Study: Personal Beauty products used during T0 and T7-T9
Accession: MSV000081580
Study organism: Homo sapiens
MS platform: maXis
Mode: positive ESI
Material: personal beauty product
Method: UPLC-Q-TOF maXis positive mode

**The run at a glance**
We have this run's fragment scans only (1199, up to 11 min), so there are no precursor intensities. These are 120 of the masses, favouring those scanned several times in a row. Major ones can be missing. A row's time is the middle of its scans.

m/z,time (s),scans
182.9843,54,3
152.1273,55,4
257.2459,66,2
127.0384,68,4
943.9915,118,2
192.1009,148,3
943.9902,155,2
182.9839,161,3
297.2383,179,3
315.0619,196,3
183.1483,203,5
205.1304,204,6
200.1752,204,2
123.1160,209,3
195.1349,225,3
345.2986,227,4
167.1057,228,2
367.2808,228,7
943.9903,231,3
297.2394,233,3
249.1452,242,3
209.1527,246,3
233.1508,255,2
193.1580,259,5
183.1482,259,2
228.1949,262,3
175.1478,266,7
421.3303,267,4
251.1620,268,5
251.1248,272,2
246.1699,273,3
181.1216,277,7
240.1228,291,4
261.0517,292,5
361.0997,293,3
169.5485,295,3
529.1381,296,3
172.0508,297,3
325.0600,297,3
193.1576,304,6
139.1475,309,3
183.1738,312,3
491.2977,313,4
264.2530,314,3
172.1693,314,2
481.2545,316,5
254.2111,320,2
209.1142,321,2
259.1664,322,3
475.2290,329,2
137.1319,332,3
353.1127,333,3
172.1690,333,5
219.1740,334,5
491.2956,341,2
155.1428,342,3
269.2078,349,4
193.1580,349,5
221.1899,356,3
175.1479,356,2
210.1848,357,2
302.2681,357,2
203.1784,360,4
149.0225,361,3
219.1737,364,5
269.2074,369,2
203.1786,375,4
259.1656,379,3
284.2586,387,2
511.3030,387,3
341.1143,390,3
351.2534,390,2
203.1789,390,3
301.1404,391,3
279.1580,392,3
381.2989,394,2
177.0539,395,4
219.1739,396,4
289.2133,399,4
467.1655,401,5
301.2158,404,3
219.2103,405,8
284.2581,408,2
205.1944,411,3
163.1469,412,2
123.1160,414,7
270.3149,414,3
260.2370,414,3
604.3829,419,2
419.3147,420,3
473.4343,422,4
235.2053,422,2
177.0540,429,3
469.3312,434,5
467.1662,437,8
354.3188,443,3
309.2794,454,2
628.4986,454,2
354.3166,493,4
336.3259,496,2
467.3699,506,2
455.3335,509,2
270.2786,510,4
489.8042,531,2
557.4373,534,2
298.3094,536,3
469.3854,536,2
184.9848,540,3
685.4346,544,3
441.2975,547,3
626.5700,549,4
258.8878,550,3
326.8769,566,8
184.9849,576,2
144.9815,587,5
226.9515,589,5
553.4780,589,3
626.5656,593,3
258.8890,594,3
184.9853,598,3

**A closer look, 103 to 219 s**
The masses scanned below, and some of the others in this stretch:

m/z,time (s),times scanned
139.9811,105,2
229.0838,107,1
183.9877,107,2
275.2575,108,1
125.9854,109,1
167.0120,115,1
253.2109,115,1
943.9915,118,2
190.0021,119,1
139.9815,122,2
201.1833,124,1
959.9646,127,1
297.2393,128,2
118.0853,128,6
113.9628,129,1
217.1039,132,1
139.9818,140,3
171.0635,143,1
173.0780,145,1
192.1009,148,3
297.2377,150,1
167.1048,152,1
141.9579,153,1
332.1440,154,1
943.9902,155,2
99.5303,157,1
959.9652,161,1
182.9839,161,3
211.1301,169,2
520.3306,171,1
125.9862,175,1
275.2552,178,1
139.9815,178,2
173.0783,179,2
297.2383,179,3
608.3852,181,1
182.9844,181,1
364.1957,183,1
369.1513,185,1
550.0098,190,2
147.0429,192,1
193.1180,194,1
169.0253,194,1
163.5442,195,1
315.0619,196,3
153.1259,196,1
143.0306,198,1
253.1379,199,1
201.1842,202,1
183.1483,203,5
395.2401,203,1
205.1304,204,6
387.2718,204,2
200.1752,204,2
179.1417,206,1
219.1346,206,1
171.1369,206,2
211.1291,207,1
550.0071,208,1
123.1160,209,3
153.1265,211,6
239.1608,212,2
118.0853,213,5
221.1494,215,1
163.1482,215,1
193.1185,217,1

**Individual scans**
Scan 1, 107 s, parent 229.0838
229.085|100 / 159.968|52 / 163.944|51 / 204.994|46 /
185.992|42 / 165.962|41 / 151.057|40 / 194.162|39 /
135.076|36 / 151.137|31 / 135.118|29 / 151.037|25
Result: Best ion formula, uncertain: C14H13O3+. This scan alone may not settle the call. Much of the strong signal is not assigned to this ion.

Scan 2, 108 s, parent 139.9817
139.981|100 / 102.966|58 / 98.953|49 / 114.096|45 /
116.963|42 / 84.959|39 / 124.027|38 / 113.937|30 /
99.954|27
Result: Reads as inorganic or metal-containing ion. This scan alone may not settle the call. Confidence 0.61.

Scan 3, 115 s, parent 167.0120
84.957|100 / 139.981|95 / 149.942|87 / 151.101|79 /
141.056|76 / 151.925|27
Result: Likely calcium adduct ion: CaC5H7N2O2+. This scan alone may not settle the call. Confidence 0.81.

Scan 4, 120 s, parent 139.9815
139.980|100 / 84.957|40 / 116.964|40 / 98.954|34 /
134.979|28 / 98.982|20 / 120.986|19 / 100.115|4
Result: Reads as inorganic or metal-containing ion. This scan alone may not settle the call. Confidence 0.75.

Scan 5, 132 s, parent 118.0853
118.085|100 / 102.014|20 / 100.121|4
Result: Composition C5H12NO2+; not identified further. This scan alone may not settle the call.

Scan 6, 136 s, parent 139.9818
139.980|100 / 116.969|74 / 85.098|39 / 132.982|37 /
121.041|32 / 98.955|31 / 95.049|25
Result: Reads as inorganic or metal-containing ion. This scan alone may not settle the call. Confidence 0.70.

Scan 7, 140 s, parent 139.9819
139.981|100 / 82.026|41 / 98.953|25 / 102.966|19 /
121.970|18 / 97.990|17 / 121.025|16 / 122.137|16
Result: Reads as inorganic or metal-containing ion. This scan alone may not settle the call. Confidence 0.74.

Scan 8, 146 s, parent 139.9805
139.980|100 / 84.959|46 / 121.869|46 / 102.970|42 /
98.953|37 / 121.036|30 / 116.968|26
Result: Reads as inorganic or metal-containing ion. This scan alone may not settle the call. Confidence 0.59.

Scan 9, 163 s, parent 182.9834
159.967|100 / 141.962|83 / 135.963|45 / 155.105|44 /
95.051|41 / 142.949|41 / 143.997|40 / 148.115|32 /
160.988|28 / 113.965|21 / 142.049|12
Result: Reads as inorganic or metal-containing ion. This scan alone may not settle the call. Confidence 0.72.

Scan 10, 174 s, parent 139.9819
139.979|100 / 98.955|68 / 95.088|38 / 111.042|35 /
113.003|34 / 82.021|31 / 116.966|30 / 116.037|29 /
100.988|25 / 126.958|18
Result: Reads as inorganic or metal-containing ion. This scan alone may not settle the call. Confidence 0.58.

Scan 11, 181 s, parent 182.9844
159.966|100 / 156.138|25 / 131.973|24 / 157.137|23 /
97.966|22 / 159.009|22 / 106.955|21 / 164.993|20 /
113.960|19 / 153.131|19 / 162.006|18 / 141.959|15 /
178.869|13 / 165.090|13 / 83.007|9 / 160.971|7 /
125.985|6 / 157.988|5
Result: Reads as inorganic or metal-containing ion. This scan alone may not settle the call. Confidence 0.74.

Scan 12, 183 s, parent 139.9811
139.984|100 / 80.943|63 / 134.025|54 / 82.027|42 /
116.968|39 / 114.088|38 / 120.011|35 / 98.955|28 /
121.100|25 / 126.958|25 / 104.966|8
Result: Reads as inorganic or metal-containing ion. This scan alone may not settle the call. Confidence 0.74.

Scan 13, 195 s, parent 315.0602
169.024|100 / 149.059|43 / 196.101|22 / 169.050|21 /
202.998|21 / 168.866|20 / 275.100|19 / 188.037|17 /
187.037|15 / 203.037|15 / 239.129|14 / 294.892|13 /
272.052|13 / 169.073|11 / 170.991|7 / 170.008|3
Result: Best ion formula, uncertain: C18H12NaO4+. Another ion of the same compound would help confirm this. Much of the strong signal is not assigned to this ion.

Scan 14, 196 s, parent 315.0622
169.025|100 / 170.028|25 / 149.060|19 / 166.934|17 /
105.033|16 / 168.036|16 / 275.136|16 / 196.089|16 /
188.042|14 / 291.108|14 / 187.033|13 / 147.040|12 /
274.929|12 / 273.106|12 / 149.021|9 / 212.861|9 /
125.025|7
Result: Best ion formula, uncertain: C18H12NaO4+. Another ion of the same compound would help confirm this.

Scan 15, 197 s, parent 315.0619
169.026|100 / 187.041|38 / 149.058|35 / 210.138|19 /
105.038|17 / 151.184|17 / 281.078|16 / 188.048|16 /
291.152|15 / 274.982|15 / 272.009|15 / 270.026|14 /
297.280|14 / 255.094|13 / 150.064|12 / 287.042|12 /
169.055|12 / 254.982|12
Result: Best ion formula, uncertain: C18H12NaO4+. Another ion of the same compound would help confirm this.

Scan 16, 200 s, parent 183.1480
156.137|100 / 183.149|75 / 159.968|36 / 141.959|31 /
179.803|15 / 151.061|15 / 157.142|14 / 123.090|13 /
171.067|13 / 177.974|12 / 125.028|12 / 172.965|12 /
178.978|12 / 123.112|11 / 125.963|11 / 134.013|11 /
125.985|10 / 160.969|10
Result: Composition C10H19N2O+; not identified further. This scan alone may not settle the call. Much of the strong signal is not assigned to this ion.

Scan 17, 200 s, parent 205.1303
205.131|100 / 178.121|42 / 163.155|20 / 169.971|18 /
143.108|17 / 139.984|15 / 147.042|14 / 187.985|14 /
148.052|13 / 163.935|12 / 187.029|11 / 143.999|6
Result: Best ion formula, uncertain: C10H18N2NaO+. This scan alone may not settle the call.

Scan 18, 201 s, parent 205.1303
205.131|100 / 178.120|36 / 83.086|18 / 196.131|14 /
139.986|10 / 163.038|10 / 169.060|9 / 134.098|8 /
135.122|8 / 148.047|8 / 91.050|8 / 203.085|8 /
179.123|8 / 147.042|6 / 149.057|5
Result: Best ion formula, uncertain: C10H18N2NaO+. This scan alone may not settle the call.

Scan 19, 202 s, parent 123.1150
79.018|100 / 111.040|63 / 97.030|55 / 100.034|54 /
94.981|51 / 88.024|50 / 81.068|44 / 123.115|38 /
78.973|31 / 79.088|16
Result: Losses from the precursor: C3H6 to 81.068. Formula: undetermined. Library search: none.

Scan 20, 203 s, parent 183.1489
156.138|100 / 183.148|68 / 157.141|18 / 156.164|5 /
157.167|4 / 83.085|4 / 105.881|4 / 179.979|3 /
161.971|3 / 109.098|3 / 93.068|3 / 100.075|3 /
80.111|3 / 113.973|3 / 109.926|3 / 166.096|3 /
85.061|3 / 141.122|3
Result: C10H19N2O+; most likely C10H18N2O as [M+H]+. No structure assigned. This scan alone may not settle the call. Confidence 0.91.
Annotated peaks:
156.138 = C9H18NO+
183.148 = C10H19N2O+ precursor

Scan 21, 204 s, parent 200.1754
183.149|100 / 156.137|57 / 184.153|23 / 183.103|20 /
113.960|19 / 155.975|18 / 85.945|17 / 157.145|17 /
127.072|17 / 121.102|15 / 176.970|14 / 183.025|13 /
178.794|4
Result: Elutes with scan 20, and together they fit one molecule, C10H18N2O, as [M+H]+ there and [M+NH4]+ here. So this ion is probably C10H22N3O+.
Annotated peaks:
121.102 = C9H13+
156.137 = C9H18NO+
183.149 = C10H19N2O+

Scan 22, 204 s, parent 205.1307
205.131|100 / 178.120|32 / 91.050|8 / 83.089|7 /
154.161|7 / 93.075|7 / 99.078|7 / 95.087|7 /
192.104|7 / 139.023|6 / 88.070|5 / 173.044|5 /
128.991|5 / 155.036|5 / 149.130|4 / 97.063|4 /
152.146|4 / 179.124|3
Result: Elutes with scan 20, and together they fit one molecule, C10H18N2O, as [M+H]+ there and [M+Na]+ here. That would make the ion C10H18N2NaO+.

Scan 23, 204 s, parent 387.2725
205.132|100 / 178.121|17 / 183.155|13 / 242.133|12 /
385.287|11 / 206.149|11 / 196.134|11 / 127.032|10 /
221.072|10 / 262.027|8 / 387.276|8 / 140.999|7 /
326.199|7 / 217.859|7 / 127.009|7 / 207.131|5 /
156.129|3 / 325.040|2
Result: Comes out with scan 20, and the two masses fit one molecule, C10H18N2O, as [M+H]+ there and [2M+Na]+ here. So this ion is probably C20H36N4NaO2+.
Annotated peaks:
178.121 = C9H17NNaO+
196.134 = C11H18NO2+
387.276 = C20H36N4NaO2+ precursor

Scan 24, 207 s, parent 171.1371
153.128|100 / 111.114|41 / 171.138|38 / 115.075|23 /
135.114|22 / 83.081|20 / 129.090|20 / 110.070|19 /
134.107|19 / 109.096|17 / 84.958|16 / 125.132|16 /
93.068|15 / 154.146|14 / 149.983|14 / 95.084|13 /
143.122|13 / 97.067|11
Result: C10H19O2+; most likely C10H18O2 as [M+H]+. No structure assigned.

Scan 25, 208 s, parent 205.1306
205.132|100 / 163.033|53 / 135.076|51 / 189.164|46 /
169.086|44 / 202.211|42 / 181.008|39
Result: Appears at about the same time as scan 20, and together they fit one molecule, C10H18N2O, as [M+H]+ there and [M+Na]+ here. That would make the ion C10H18N2NaO+.

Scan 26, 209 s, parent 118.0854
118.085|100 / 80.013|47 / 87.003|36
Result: Best ion formula, uncertain: C5H12NO2+. This scan alone may not settle the call.

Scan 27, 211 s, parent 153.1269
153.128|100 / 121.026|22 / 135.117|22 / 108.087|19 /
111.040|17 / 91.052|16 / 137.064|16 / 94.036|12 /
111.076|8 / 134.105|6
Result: C10H17O+; most likely C10H16O as [M+H]+. No structure assigned.

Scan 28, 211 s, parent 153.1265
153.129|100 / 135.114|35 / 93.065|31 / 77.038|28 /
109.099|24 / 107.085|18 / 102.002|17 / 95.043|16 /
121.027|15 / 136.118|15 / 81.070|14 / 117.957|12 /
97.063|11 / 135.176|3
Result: Losses from the precursor: C2H6O to 107.085, C4H8 to 97.063. By mass alone: 81.070 C6H9+. Formula: undetermined. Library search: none.

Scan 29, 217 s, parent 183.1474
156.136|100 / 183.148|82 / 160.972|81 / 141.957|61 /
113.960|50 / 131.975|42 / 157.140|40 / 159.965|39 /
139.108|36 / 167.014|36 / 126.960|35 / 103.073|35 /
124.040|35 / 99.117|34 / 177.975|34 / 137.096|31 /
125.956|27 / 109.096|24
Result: Losses from the precursor: HCN to 156.136. By mass alone: 99.117 C7H15+. Formula: undetermined. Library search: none.

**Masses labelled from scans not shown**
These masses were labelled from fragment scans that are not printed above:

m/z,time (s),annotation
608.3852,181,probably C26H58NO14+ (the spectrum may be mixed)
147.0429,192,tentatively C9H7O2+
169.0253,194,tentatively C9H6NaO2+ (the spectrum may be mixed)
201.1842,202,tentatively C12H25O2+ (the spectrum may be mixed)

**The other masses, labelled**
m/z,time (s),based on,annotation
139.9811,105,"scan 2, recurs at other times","probably an inorganic or metal-containing ion (perhaps background, or a peak's tail)"
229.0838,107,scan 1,tentatively C14H13O3+ (the spectrum may be mixed)
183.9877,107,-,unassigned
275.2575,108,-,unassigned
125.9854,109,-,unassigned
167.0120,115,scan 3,probably a calcium adduct ion
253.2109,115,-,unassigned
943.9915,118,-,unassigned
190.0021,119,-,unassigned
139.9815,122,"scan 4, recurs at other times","probably an inorganic or metal-containing ion (perhaps background, or a peak's tail)"
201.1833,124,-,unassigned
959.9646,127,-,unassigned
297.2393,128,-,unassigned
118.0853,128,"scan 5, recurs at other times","probably C5H12NO2+ (perhaps background, or a peak's tail)"
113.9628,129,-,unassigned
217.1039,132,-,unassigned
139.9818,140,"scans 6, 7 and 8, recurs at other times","probably an inorganic or metal-containing ion (perhaps background, or a peak's tail)"
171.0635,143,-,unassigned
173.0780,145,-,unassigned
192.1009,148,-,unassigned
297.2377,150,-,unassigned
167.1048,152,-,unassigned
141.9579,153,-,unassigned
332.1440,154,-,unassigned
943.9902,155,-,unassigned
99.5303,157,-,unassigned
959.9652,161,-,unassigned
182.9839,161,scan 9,probably an inorganic or metal-containing ion
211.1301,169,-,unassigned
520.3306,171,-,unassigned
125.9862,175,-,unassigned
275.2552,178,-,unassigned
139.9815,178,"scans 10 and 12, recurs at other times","probably an inorganic or metal-containing ion (perhaps background, or a peak's tail)"
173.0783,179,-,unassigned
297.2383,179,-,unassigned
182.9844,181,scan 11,probably an inorganic or metal-containing ion
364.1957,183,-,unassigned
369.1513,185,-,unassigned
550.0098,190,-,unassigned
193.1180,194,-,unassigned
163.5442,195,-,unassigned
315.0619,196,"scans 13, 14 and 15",tentatively C18H12NaO4+ (the spectrum may be mixed)
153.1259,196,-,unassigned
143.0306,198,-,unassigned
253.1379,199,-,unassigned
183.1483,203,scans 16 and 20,probably C10H18N2O [M+H]+
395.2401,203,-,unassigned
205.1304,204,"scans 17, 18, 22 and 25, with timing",probably [M+Na]+ of the molecule that gives 183.1483 (C10H18N2O)
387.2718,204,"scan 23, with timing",probably [2M+Na]+ of the molecule that gives 183.1483 (C10H18N2O)
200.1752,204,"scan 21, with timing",probably [M+NH4]+ of the molecule that gives 183.1483 (C10H18N2O)
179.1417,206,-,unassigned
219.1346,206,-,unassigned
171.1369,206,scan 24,probably C10H18O2 [M+H]+
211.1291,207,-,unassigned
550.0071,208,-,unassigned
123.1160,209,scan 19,unassigned
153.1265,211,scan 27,probably C10H16O [M+H]+
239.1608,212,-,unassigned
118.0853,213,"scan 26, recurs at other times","tentatively C5H12NO2+ (perhaps background, or a peak's tail)"
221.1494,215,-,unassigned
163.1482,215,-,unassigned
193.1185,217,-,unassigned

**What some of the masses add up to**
- At 203 s, 4 masses probably come from one molecule, C10H18N2O: 183.1483 [M+H]+, 205.1304 [M+Na]+, 200.1752 [M+NH4]+ and 387.2718 [2M+Na]+.